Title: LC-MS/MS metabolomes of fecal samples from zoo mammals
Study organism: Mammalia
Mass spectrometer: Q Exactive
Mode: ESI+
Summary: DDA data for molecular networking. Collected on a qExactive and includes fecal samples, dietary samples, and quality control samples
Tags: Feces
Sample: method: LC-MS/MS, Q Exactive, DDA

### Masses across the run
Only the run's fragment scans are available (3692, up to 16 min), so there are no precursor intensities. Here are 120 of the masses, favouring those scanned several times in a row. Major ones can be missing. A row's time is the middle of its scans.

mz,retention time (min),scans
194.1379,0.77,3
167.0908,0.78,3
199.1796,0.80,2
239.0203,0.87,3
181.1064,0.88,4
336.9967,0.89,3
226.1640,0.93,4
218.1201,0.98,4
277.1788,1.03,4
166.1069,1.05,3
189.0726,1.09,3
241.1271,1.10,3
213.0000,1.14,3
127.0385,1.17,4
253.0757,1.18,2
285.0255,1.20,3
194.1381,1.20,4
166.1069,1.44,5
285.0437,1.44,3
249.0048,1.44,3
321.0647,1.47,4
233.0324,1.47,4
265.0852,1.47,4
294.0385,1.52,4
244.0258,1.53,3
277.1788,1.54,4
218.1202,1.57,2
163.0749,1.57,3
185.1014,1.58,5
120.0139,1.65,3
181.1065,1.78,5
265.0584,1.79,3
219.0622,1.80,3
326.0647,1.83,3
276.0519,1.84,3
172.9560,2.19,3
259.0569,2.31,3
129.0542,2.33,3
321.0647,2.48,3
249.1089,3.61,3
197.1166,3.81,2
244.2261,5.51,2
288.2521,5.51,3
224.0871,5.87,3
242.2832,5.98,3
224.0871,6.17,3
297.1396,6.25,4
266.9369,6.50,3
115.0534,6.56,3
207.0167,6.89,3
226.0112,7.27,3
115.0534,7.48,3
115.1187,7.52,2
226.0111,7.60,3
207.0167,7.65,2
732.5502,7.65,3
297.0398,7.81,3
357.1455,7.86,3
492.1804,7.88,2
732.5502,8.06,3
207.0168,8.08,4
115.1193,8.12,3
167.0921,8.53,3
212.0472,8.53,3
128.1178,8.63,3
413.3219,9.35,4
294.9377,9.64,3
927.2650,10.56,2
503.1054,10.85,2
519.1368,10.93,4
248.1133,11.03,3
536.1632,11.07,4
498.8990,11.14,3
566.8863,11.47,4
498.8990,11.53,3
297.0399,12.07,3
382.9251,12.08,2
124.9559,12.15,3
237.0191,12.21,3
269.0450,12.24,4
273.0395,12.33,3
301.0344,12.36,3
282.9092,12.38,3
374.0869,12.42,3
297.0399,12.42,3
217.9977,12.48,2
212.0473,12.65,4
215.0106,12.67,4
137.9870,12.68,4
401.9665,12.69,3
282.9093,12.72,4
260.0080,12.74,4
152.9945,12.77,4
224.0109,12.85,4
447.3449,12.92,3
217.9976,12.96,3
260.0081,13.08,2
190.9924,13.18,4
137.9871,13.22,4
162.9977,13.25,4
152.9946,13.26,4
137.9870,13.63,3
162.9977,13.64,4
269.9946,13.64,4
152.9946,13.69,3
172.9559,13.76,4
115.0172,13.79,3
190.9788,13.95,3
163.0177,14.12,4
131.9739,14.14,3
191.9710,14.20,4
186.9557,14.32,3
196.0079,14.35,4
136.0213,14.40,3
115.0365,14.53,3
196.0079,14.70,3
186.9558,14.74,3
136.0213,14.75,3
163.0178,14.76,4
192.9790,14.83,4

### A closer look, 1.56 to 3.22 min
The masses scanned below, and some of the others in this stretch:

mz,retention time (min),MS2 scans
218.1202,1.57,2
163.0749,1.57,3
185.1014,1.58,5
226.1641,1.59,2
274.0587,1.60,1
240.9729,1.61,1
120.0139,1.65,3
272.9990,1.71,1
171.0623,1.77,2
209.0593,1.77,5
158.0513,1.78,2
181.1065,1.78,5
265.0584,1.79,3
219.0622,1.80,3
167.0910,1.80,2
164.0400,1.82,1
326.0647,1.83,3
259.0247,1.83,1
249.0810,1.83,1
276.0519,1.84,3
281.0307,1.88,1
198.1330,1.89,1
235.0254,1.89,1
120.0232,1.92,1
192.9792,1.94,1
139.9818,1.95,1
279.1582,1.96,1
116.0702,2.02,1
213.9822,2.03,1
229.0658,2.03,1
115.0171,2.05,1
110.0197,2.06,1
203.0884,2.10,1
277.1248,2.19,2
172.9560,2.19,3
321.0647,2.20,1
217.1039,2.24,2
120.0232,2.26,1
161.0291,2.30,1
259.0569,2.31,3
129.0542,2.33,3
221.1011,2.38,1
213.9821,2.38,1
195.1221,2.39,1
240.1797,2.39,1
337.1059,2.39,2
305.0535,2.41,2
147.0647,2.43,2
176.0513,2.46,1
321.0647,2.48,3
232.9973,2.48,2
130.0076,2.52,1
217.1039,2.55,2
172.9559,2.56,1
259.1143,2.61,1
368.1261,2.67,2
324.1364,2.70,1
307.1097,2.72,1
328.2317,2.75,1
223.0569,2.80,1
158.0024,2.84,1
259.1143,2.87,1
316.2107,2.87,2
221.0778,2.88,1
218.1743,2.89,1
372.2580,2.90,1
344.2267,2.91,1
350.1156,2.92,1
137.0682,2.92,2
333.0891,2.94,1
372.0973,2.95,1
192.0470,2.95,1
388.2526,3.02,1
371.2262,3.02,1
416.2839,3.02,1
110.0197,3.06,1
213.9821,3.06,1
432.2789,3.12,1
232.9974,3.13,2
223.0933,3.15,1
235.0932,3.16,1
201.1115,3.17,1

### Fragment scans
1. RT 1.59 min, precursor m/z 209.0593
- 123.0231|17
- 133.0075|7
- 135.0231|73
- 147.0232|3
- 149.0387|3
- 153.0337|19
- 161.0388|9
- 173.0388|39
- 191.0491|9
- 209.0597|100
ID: Precursor ion composition C14H9O2+; no structure assigned.

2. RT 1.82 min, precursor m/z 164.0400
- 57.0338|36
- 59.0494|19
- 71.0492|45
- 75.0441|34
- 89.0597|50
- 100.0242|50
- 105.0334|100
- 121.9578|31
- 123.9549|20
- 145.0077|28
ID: Mass differences fit CH2O2 + H2O to 100.0242.

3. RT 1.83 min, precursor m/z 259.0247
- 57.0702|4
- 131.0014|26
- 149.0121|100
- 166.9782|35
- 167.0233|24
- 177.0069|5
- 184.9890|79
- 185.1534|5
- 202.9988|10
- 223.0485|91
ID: Likely metal adduct ion. (p = 0.63)

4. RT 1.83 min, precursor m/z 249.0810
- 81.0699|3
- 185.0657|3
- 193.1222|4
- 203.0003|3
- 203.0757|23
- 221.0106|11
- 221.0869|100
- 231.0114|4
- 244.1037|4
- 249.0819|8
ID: Mass differences fit CO to 221.0869, CH2O2 to 203.0757.

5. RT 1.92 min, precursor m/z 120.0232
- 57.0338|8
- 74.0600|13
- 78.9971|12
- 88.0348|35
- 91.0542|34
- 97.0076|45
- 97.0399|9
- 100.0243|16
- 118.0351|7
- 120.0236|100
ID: Low-mass fragments fit 57.0338 C3H5O+.

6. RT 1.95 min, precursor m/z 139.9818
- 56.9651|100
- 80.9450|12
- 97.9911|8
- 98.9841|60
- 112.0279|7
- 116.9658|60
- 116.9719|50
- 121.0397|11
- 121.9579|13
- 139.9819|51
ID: Likely inorganic or metal-containing ion. (p = 0.80)

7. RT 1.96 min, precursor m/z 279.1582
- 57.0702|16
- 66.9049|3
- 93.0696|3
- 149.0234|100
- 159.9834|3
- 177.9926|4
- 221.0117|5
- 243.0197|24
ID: Tentatively Dibutyl phthalate, CCCCOC(=O)c1ccccc1C(=O)OCCCC or a related isomer (C16H22O4, [M+H]+). (p = 0.65). Likely class: Benzene and substituted derivatives.
Peak assignments: m/z 57.0702 C4H9+; m/z 149.0234 C8H5O3+

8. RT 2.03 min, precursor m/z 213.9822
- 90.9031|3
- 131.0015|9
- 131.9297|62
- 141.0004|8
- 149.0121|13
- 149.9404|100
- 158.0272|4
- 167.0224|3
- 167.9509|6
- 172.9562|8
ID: Likely inorganic or metal-containing ion. (p = 0.80)

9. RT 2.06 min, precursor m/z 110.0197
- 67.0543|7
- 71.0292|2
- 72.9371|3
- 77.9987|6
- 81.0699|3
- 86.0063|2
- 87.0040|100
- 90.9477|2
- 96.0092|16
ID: Likely inorganic or metal-containing ion. This scan alone may not settle the call. (p = 0.90)

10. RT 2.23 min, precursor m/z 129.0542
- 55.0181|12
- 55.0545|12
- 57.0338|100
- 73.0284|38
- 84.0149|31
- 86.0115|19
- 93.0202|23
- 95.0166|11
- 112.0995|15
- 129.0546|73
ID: Ion formula C6H9O3+; adduct and structure open. (p = 0.99).
Peak assignments: m/z 55.0181 C3H3O+; m/z 55.0545 C4H7+; m/z 57.0338 C3H5O+; m/z 73.0284 C3H5O2+; m/z 129.0546 precursor

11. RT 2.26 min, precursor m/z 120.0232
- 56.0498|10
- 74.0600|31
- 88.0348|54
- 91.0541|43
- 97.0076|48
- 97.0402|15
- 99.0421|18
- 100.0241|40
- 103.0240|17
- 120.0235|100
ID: Low-mass fragments fit 56.0498 C3H6N+.

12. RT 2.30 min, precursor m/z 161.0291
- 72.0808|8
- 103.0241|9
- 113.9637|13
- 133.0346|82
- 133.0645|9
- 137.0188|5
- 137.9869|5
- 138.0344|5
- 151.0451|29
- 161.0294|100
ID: Reads as magnesium adduct ion (MgC4H9O5+). (p = 0.55)

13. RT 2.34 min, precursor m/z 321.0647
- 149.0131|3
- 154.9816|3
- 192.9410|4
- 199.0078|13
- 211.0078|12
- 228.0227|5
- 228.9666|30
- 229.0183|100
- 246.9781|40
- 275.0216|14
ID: Reads as iron adduct ion (FeC15H18N2ONa+). This scan alone may not settle the call. (p = 0.71)

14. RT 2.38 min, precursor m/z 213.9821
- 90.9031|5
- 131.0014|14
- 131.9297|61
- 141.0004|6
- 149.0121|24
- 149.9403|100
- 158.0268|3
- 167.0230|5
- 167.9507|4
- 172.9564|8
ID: Likely inorganic or metal-containing ion. (p = 0.80)

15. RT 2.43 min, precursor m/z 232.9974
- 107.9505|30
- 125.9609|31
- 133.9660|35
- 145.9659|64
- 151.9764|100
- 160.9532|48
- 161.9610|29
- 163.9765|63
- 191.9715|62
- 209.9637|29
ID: Likely inorganic or metal-containing ion. (p = 0.80)

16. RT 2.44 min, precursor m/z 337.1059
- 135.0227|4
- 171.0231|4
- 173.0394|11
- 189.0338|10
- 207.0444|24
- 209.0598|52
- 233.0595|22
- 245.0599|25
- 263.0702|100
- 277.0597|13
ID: Precursor ion composition C20H17O5+; no structure assigned.
Peak assignments: m/z 209.0598 C14H9O2+; m/z 233.0595 C16H9O2+; m/z 245.0599 C17H9O2+; m/z 263.0702 C17H11O3+

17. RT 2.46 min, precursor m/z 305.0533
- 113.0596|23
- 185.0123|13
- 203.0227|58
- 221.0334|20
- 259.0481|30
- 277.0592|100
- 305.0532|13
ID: Mass differences fit CO to 277.0592, CH2O2 to 259.0481. Low-mass fragments fit 113.0596 C6H9O2+.

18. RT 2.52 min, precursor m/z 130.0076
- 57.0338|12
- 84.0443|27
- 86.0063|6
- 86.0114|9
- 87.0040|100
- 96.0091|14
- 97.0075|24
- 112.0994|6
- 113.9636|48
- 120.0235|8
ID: Low-mass fragments fit 57.0338 C3H5O+.

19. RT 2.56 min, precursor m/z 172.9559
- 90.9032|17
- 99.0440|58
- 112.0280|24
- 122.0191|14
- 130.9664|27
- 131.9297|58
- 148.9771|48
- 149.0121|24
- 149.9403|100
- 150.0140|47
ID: Likely inorganic or metal-containing ion. (p = 0.80)

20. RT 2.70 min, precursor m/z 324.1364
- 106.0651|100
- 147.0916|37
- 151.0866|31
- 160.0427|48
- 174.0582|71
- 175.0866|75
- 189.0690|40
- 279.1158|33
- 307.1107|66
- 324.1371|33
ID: Likely CC1(C)SC(CNC(=O)C(N)c2ccccc2)NC1C(=O)O (C15H21N3O3S, [M+H]+). (p = 0.71). Likely class: Carboxylic acids and derivatives.
Peak assignments: m/z 106.0651 C7H8N+ (*C(N)c1ccccc1); m/z 147.0916 C9H11N2+; m/z 151.0866 C8H11N2O+ (*NC(=O)C(N)c1ccccc1); m/z 160.0427 C6H10NO2S+ (*C1NC(C(=O)O)C(C)(C)S1); m/z 174.0582 C7H12NO2S+ (*CC1NC(C(=O)O)C(C)(C)S1); m/z 175.0866 C10H11N2O+; m/z 189.0690 C7H13N2O2S+ (*NCC1NC(C(=O)O)C(C)(C)S1); m/z 279.1158 C14H19N2O2S+; m/z 307.1107 C15H19N2O3S+; m/z 324.1371 precursor
Chance of each structure for C15H21N3O3S [M+H]+: CC1(C)SC(CNC(=O)C(N)c2ccccc2)NC1C(=O)O, p=0.71; none of these, p=0.29

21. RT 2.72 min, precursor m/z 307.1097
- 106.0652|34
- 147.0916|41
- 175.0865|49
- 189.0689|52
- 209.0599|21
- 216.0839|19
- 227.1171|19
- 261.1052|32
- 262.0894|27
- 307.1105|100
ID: Appears at about the same time as scan 20, and together they fit one molecule, C15H21N3O3S, as [M+H]+ there and [M+H-NH3]+ here. The ion is then C15H19N2O3S+.
Peak assignments: m/z 106.0652 C7H8N+; m/z 147.0916 C9H11N2+; m/z 175.0865 C10H11N2O+; m/z 189.0689 C7H13N2O2S+; m/z 209.0599 C14H9O2+; m/z 216.0839 C13H14NS+; m/z 227.1171 C14H15N2O+; m/z 261.1052 C14H17N2OS+; m/z 262.0894 C14H16NO2S+; m/z 307.1105 precursor

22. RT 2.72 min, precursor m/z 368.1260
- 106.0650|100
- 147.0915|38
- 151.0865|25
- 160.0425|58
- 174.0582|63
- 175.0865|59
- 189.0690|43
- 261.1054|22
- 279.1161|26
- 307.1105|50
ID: Ion C16H22N3O5S+, likely [M+H]+ of C16H21N3O5S; structure open. (p = 0.93). Likely class: Carboxylic acids and derivatives.
Peak assignments: m/z 106.0650 C7H8N+; m/z 147.0915 C9H11N2+; m/z 151.0865 C8H11N2O+; m/z 160.0425 C6H10NO2S+; m/z 174.0582 C7H12NO2S+; m/z 175.0865 C10H11N2O+; m/z 261.1054 C14H17N2OS+; m/z 279.1161 C14H19N2O2S+; m/z 307.1105 C15H19N2O3S+
Chance of each structure for C16H21N3O5S [M+H]+: CC1(C)SC(C(NC(=O)C(N)c2ccccc2)C(=O)O)NC1C(=O)O, p=0.48; none of these, p=0.52

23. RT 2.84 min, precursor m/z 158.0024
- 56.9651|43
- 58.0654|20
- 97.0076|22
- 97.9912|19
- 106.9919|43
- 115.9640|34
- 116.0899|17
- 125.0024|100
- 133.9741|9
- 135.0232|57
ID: Reads as calcium adduct ion (CaC6H4N3+). (p = 0.63)

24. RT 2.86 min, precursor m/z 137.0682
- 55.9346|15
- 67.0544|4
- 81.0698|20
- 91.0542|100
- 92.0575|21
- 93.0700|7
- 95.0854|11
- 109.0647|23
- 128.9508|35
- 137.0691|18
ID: Unassigned.

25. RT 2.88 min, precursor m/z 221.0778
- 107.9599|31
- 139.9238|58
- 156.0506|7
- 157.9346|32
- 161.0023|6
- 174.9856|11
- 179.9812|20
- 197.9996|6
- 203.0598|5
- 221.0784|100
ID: Tentative composition C10H14NaO4+. Another ion of the same compound would help confirm this. Much of the strong signal is not assigned to this ion.

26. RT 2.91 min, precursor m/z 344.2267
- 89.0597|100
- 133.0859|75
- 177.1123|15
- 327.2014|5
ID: Best structure, with high confidence: heptaethylene glycol, OCCOCCOCCOCCOCCOCCOCCO (C14H30O8, [M+NH4]+). (p = 0.95). Likely class: Organooxygen compounds.
Peak assignments: m/z 89.0597 C4H9O2+ (*CCOCCO); m/z 133.0859 C6H13O3+ (*CCOCCOCCO); m/z 177.1123 C8H17O4+ (*CCOCCOCCOCCO); m/z 327.2014 C14H31O8+
Chance of each structure for C14H30O8 [M+NH4]+: heptaethylene glycol, OCCOCCOCCOCCOCCOCCOCCO, p=0.95; none of these, p=0.05

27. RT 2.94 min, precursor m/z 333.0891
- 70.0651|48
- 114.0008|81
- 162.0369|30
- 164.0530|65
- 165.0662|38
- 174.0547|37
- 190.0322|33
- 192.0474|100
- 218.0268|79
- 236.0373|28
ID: Ion C16H17N2O4S+, likely [M+H]+ of C16H16N2O4S; structure open. (p = 0.76).
Peak assignments: m/z 70.0651 C4H8N+; m/z 114.0008 C4H4NOS+; m/z 162.0369 C9H8NS+; m/z 164.0530 C9H10NS+; m/z 165.0662 C8H9N2O2+; m/z 174.0547 C10H8NO2+; m/z 190.0322 C10H8NOS+; m/z 192.0474 C10H10NOS+; m/z 218.0268 C11H8NO2S+; m/z 236.0373 C11H10NO3S+
Chance of each structure for C16H18N2O5S [M+H-H2O]+: CC1(C)SC2C(NC(=O)C(O)c3ccccc3)C(=O)N2C1C(=O)O, p=0.11; none of these, p=0.89

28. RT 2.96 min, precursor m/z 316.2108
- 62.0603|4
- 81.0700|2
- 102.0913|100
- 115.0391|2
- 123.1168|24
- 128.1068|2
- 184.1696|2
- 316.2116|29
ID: Ion C16H30NO5+, likely [M+H]+ of C16H29NO5; structure open. (p = 0.91). Likely class: Fatty Acyls.
Peak assignments: m/z 62.0603 C2H8NO+; m/z 102.0913 C5H12NO+; m/z 123.1168 C9H15+; m/z 316.2116 precursor
Chance of each structure for C16H29NO5 [M+H]+: COC(=O)CCC(=O)OCCN1C(C)(C)CC(O)CC1(C)C, p=0.11; CC1(C)CC(OC(=O)CCCC(=O)O)CC(C)(C)N1CCO (in silico), p=0.03; COC(=O)CCC(=O)OC1CC(C)(C)N(CCO)C(C)(C)C1 (in silico), p=0.03; none of these, p=0.83

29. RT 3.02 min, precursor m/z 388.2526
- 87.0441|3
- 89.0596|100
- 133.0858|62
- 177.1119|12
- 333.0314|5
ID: Best structure, with high confidence: Octaethylene glycol, OCCOCCOCCOCCOCCOCCOCCOCCO (C16H34O9, [M+NH4]+). (p = 0.91). Likely class: Organooxygen compounds.
Peak assignments: m/z 89.0596 C4H9O2+ (*CCOCCO); m/z 133.0858 C6H13O3+ (*CCOCCOCCO); m/z 177.1119 C8H17O4+ (*CCOCCOCCOCCO)
Chance of each structure for C16H34O9 [M+NH4]+: Octaethylene glycol, OCCOCCOCCOCCOCCOCCOCCOCCO, p=0.91; none of these, p=0.09

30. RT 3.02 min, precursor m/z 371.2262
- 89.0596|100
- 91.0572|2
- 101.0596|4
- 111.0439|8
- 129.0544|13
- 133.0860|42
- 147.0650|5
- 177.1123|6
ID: Comes out with scan 29, and the two masses fit one molecule, C16H34O9, as [M+NH4]+ there and [M+H]+ here. Likely Octaethylene glycol, OCCOCCOCCOCCOCCOCCOCCOCCO (C16H34O9, [M+H]+). (p = 0.87).
Peak assignments: m/z 89.0596 C4H9O2+ (*CCOCCO); m/z 101.0596 C5H9O2+; m/z 111.0439 C6H7O2+; m/z 129.0544 C6H9O3+; m/z 133.0860 C6H13O3+ (*CCOCCOCCO); m/z 147.0650 C6H11O4+; m/z 177.1123 C8H17O4+ (*CCOCCOCCOCCO)
Chance of each structure for C16H34O9 [M+H]+: Octaethylene glycol, OCCOCCOCCOCCOCCOCCOCCOCCO, p=0.87; none of these, p=0.13

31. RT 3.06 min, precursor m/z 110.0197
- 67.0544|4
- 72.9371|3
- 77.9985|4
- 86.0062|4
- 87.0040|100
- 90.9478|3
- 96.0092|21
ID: Likely inorganic or metal-containing ion. This scan alone may not settle the call. (p = 0.90)

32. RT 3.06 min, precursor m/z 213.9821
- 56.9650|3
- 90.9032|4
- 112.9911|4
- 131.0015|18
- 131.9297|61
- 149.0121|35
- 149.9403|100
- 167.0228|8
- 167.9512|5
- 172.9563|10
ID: Likely inorganic or metal-containing ion. (p = 0.80)

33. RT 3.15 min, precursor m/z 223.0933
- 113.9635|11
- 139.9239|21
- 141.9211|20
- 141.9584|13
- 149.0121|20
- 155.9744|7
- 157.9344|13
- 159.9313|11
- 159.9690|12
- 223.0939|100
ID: Ion formula C10H16NaO4+; adduct and structure open. Another ion of the same compound would help confirm this. Much of the strong signal is not assigned to this ion.

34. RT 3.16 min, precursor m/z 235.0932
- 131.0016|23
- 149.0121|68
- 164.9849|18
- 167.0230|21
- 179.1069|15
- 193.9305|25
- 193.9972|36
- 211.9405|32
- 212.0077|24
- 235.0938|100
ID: Ion formula C11H16NaO4+; adduct and structure open. Another ion of the same compound would help confirm this. Much of the strong signal is not assigned to this ion.

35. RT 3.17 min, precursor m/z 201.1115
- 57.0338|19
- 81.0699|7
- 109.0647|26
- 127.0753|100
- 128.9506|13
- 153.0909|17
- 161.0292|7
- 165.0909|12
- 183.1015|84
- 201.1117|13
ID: Ion formula C10H17O4+; adduct and structure open. (p = 1.00).
Peak assignments: m/z 57.0338 C3H5O+; m/z 81.0699 C6H9+; m/z 109.0647 C7H9O+; m/z 127.0753 C7H11O2+; m/z 153.0909 C9H13O2+; m/z 165.0909 C10H13O2+; m/z 183.1015 C10H15O3+; m/z 201.1117 precursor

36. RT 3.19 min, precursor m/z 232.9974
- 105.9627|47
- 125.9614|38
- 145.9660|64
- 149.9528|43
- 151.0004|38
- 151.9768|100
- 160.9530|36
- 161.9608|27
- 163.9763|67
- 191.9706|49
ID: Likely inorganic or metal-containing ion. (p = 0.80)

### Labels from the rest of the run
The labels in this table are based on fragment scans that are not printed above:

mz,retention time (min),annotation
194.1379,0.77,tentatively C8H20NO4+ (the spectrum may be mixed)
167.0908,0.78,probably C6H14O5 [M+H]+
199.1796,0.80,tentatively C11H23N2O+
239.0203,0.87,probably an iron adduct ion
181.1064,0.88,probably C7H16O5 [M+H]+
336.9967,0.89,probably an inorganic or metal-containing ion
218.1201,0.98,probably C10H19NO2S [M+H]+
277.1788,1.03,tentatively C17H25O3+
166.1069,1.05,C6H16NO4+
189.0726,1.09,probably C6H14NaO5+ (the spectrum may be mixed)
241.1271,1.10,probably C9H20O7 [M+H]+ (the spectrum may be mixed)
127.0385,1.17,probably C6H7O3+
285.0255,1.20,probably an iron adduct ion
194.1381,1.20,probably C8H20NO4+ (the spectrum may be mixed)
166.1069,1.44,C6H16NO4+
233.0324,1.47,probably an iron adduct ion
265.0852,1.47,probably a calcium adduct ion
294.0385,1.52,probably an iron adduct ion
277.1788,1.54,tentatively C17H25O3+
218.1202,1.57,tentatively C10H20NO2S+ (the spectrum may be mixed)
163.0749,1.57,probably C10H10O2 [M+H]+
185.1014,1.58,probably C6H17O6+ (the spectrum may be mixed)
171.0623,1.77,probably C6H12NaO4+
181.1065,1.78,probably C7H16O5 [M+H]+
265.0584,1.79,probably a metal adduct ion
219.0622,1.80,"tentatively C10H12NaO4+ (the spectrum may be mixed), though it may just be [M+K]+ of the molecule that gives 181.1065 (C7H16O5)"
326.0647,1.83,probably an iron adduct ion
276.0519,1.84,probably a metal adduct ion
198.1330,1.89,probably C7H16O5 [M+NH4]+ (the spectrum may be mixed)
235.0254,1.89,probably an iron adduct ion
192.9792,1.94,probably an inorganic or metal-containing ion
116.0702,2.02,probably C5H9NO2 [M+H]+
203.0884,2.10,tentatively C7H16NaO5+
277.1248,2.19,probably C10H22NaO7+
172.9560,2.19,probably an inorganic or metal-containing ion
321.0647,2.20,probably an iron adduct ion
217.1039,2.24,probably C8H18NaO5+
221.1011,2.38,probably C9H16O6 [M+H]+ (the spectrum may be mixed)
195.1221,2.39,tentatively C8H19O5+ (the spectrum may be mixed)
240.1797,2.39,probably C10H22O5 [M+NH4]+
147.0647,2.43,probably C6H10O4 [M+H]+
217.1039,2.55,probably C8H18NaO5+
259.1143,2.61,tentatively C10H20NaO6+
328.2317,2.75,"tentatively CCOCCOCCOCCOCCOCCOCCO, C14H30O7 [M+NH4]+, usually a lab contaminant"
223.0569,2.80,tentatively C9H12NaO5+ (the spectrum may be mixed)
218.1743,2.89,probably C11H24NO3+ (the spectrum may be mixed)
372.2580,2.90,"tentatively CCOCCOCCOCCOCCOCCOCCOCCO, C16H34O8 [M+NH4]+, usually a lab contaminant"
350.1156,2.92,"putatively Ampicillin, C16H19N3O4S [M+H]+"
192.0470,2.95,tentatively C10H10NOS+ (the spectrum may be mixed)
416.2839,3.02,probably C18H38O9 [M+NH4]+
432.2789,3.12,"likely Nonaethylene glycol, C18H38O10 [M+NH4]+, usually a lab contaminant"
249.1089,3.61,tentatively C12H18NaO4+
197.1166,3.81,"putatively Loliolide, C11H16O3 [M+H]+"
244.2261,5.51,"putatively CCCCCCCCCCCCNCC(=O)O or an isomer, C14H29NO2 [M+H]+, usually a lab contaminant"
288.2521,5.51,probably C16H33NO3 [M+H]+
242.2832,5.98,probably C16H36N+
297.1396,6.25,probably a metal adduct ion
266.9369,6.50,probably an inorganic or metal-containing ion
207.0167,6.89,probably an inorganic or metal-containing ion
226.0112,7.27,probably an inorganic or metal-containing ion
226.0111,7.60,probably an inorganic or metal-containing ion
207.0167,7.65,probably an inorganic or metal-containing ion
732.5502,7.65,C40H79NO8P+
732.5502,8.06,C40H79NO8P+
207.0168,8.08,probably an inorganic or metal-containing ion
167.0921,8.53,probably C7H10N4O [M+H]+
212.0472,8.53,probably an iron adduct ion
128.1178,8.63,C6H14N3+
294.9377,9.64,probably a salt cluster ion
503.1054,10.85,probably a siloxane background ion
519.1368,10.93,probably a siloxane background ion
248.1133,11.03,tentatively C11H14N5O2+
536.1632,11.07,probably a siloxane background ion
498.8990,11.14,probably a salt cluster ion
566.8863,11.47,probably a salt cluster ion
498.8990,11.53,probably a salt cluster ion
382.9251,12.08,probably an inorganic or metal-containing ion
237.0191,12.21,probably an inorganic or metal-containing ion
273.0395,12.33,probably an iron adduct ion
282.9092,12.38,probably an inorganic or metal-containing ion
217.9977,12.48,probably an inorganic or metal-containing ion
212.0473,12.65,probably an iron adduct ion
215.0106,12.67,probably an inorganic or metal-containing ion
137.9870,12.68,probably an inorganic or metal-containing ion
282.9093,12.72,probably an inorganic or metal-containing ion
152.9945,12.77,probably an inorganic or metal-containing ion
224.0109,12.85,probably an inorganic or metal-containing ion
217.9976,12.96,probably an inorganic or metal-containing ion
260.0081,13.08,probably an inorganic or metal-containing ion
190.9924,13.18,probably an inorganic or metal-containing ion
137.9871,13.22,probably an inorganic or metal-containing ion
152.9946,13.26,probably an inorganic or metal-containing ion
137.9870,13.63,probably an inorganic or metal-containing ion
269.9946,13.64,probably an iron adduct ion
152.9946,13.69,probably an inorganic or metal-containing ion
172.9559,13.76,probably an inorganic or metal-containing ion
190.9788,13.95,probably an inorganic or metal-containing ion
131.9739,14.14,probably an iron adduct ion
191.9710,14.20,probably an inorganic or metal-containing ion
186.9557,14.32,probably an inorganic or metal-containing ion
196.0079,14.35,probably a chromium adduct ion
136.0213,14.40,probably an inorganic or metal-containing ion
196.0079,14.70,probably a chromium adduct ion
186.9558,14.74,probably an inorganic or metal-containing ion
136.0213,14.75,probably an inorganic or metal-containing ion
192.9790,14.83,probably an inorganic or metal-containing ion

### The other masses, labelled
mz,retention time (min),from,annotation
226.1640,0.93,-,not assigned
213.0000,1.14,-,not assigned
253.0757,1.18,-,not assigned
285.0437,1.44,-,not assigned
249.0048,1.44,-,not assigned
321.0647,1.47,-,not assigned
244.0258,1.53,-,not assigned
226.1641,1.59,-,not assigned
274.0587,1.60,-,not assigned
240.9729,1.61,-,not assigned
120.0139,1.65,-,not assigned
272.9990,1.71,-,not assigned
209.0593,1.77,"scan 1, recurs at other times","C14H9O2+ (perhaps background, or a peak's tail)"
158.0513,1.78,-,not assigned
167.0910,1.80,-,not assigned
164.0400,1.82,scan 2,not assigned
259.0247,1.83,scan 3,probably a metal adduct ion
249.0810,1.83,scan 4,not assigned
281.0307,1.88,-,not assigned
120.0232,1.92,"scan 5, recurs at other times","not assigned (perhaps background, or a peak's tail)"
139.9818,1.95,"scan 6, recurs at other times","probably an inorganic or metal-containing ion (perhaps background, or a peak's tail)"
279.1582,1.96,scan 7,"tentatively Dibutyl phthalate or an isomer, C16H22O4 [M+H]+, usually a lab contaminant"
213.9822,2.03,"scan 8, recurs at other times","probably an inorganic or metal-containing ion (perhaps background, or a peak's tail)"
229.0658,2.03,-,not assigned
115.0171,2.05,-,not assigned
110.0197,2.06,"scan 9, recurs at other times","probably an inorganic or metal-containing ion (perhaps background, or a peak's tail)"
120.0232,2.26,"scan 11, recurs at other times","not assigned (perhaps background, or a peak's tail)"
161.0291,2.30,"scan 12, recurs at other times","probably a magnesium adduct ion (perhaps background, or a peak's tail)"
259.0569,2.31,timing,probably [M+K]+ of the molecule that gives 221.1011 (C9H16O6)
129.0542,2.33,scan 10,C6H9O3+
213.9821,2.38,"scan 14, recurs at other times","probably an inorganic or metal-containing ion (perhaps background, or a peak's tail)"
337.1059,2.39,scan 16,C20H17O5+
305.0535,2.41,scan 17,not assigned
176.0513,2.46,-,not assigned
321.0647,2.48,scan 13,probably an iron adduct ion
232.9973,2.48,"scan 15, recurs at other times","probably an inorganic or metal-containing ion (perhaps background, or a peak's tail)"
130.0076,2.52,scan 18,not assigned
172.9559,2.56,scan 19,probably an inorganic or metal-containing ion
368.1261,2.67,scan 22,probably C16H21N3O5S [M+H]+
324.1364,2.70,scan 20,"likely CC1(C)SC(CNC(=O)C(N)c2ccccc2)NC1C(=O)O, C15H21N3O3S [M+H]+"
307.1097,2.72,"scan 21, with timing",probably [M+H-NH3]+ of the molecule that gives 324.1364 (likely CC1(C)SC(CNC(=O)C(N)c2ccccc2)NC1C(=O)O)
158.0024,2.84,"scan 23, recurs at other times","probably a calcium adduct ion (perhaps background, or a peak's tail)"
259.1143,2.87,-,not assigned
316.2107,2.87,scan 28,probably C16H29NO5 [M+H]+
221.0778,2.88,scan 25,tentatively C10H14NaO4+ (the spectrum may be mixed)
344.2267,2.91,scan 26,"heptaethylene glycol, C14H30O8 [M+NH4]+, usually a lab contaminant"
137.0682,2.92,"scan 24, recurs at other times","not assigned (perhaps background, or a peak's tail)"
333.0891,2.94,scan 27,probably C16H16N2O4S [M+H]+
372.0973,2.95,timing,probably [M+Na]+ of the molecule that gives 350.1156 (putatively Ampicillin)
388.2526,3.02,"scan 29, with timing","probably [M+NH4]+ of the molecule that gives 371.2262 (likely Octaethylene glycol), usually a lab contaminant"
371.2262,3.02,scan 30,"likely Octaethylene glycol, C16H34O9 [M+H]+, usually a lab contaminant"
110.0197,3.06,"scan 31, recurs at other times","probably an inorganic or metal-containing ion (perhaps background, or a peak's tail)"
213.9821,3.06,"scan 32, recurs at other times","probably an inorganic or metal-containing ion (perhaps background, or a peak's tail)"
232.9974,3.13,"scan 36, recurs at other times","probably an inorganic or metal-containing ion (perhaps background, or a peak's tail)"
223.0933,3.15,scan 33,probably C10H16NaO4+ (the spectrum may be mixed)
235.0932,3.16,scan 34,probably C11H16NaO4+ (the spectrum may be mixed)
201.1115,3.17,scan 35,C10H17O4+
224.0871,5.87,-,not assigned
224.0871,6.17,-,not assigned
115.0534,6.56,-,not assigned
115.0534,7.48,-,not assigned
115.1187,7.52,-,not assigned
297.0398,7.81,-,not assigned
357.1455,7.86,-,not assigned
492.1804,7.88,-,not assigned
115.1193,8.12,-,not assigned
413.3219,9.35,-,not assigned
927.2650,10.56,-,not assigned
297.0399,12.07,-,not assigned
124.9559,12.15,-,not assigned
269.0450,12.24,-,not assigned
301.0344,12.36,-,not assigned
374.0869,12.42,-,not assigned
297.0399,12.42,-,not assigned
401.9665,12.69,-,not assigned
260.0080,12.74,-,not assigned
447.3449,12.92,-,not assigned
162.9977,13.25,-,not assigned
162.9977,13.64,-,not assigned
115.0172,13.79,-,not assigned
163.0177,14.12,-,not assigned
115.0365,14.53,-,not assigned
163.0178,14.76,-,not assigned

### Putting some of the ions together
- At 2.38 min, 2 masses probably come from one molecule, C9H16O6: 221.1011 [M+H]+ and 259.0569 [M+K]+.
- At 2.70 min, 2 masses probably come from one molecule, likely CC1(C)SC(CNC(=O)C(N)c2ccccc2)NC1C(=O)O (C15H21N3O3S): 324.1364 [M+H]+ and 307.1097 [M+H-NH3]+.
- At 2.92 min, 2 masses probably come from one molecule, putatively Ampicillin (C16H19N3O4S): 350.1156 [M+H]+ and 372.0973 [M+Na]+.
- At 3.02 min, 2 masses probably come from one molecule, likely Octaethylene glycol (C16H34O9), usually a lab contaminant: 371.2262 [M+H]+ and 388.2526 [M+NH4]+.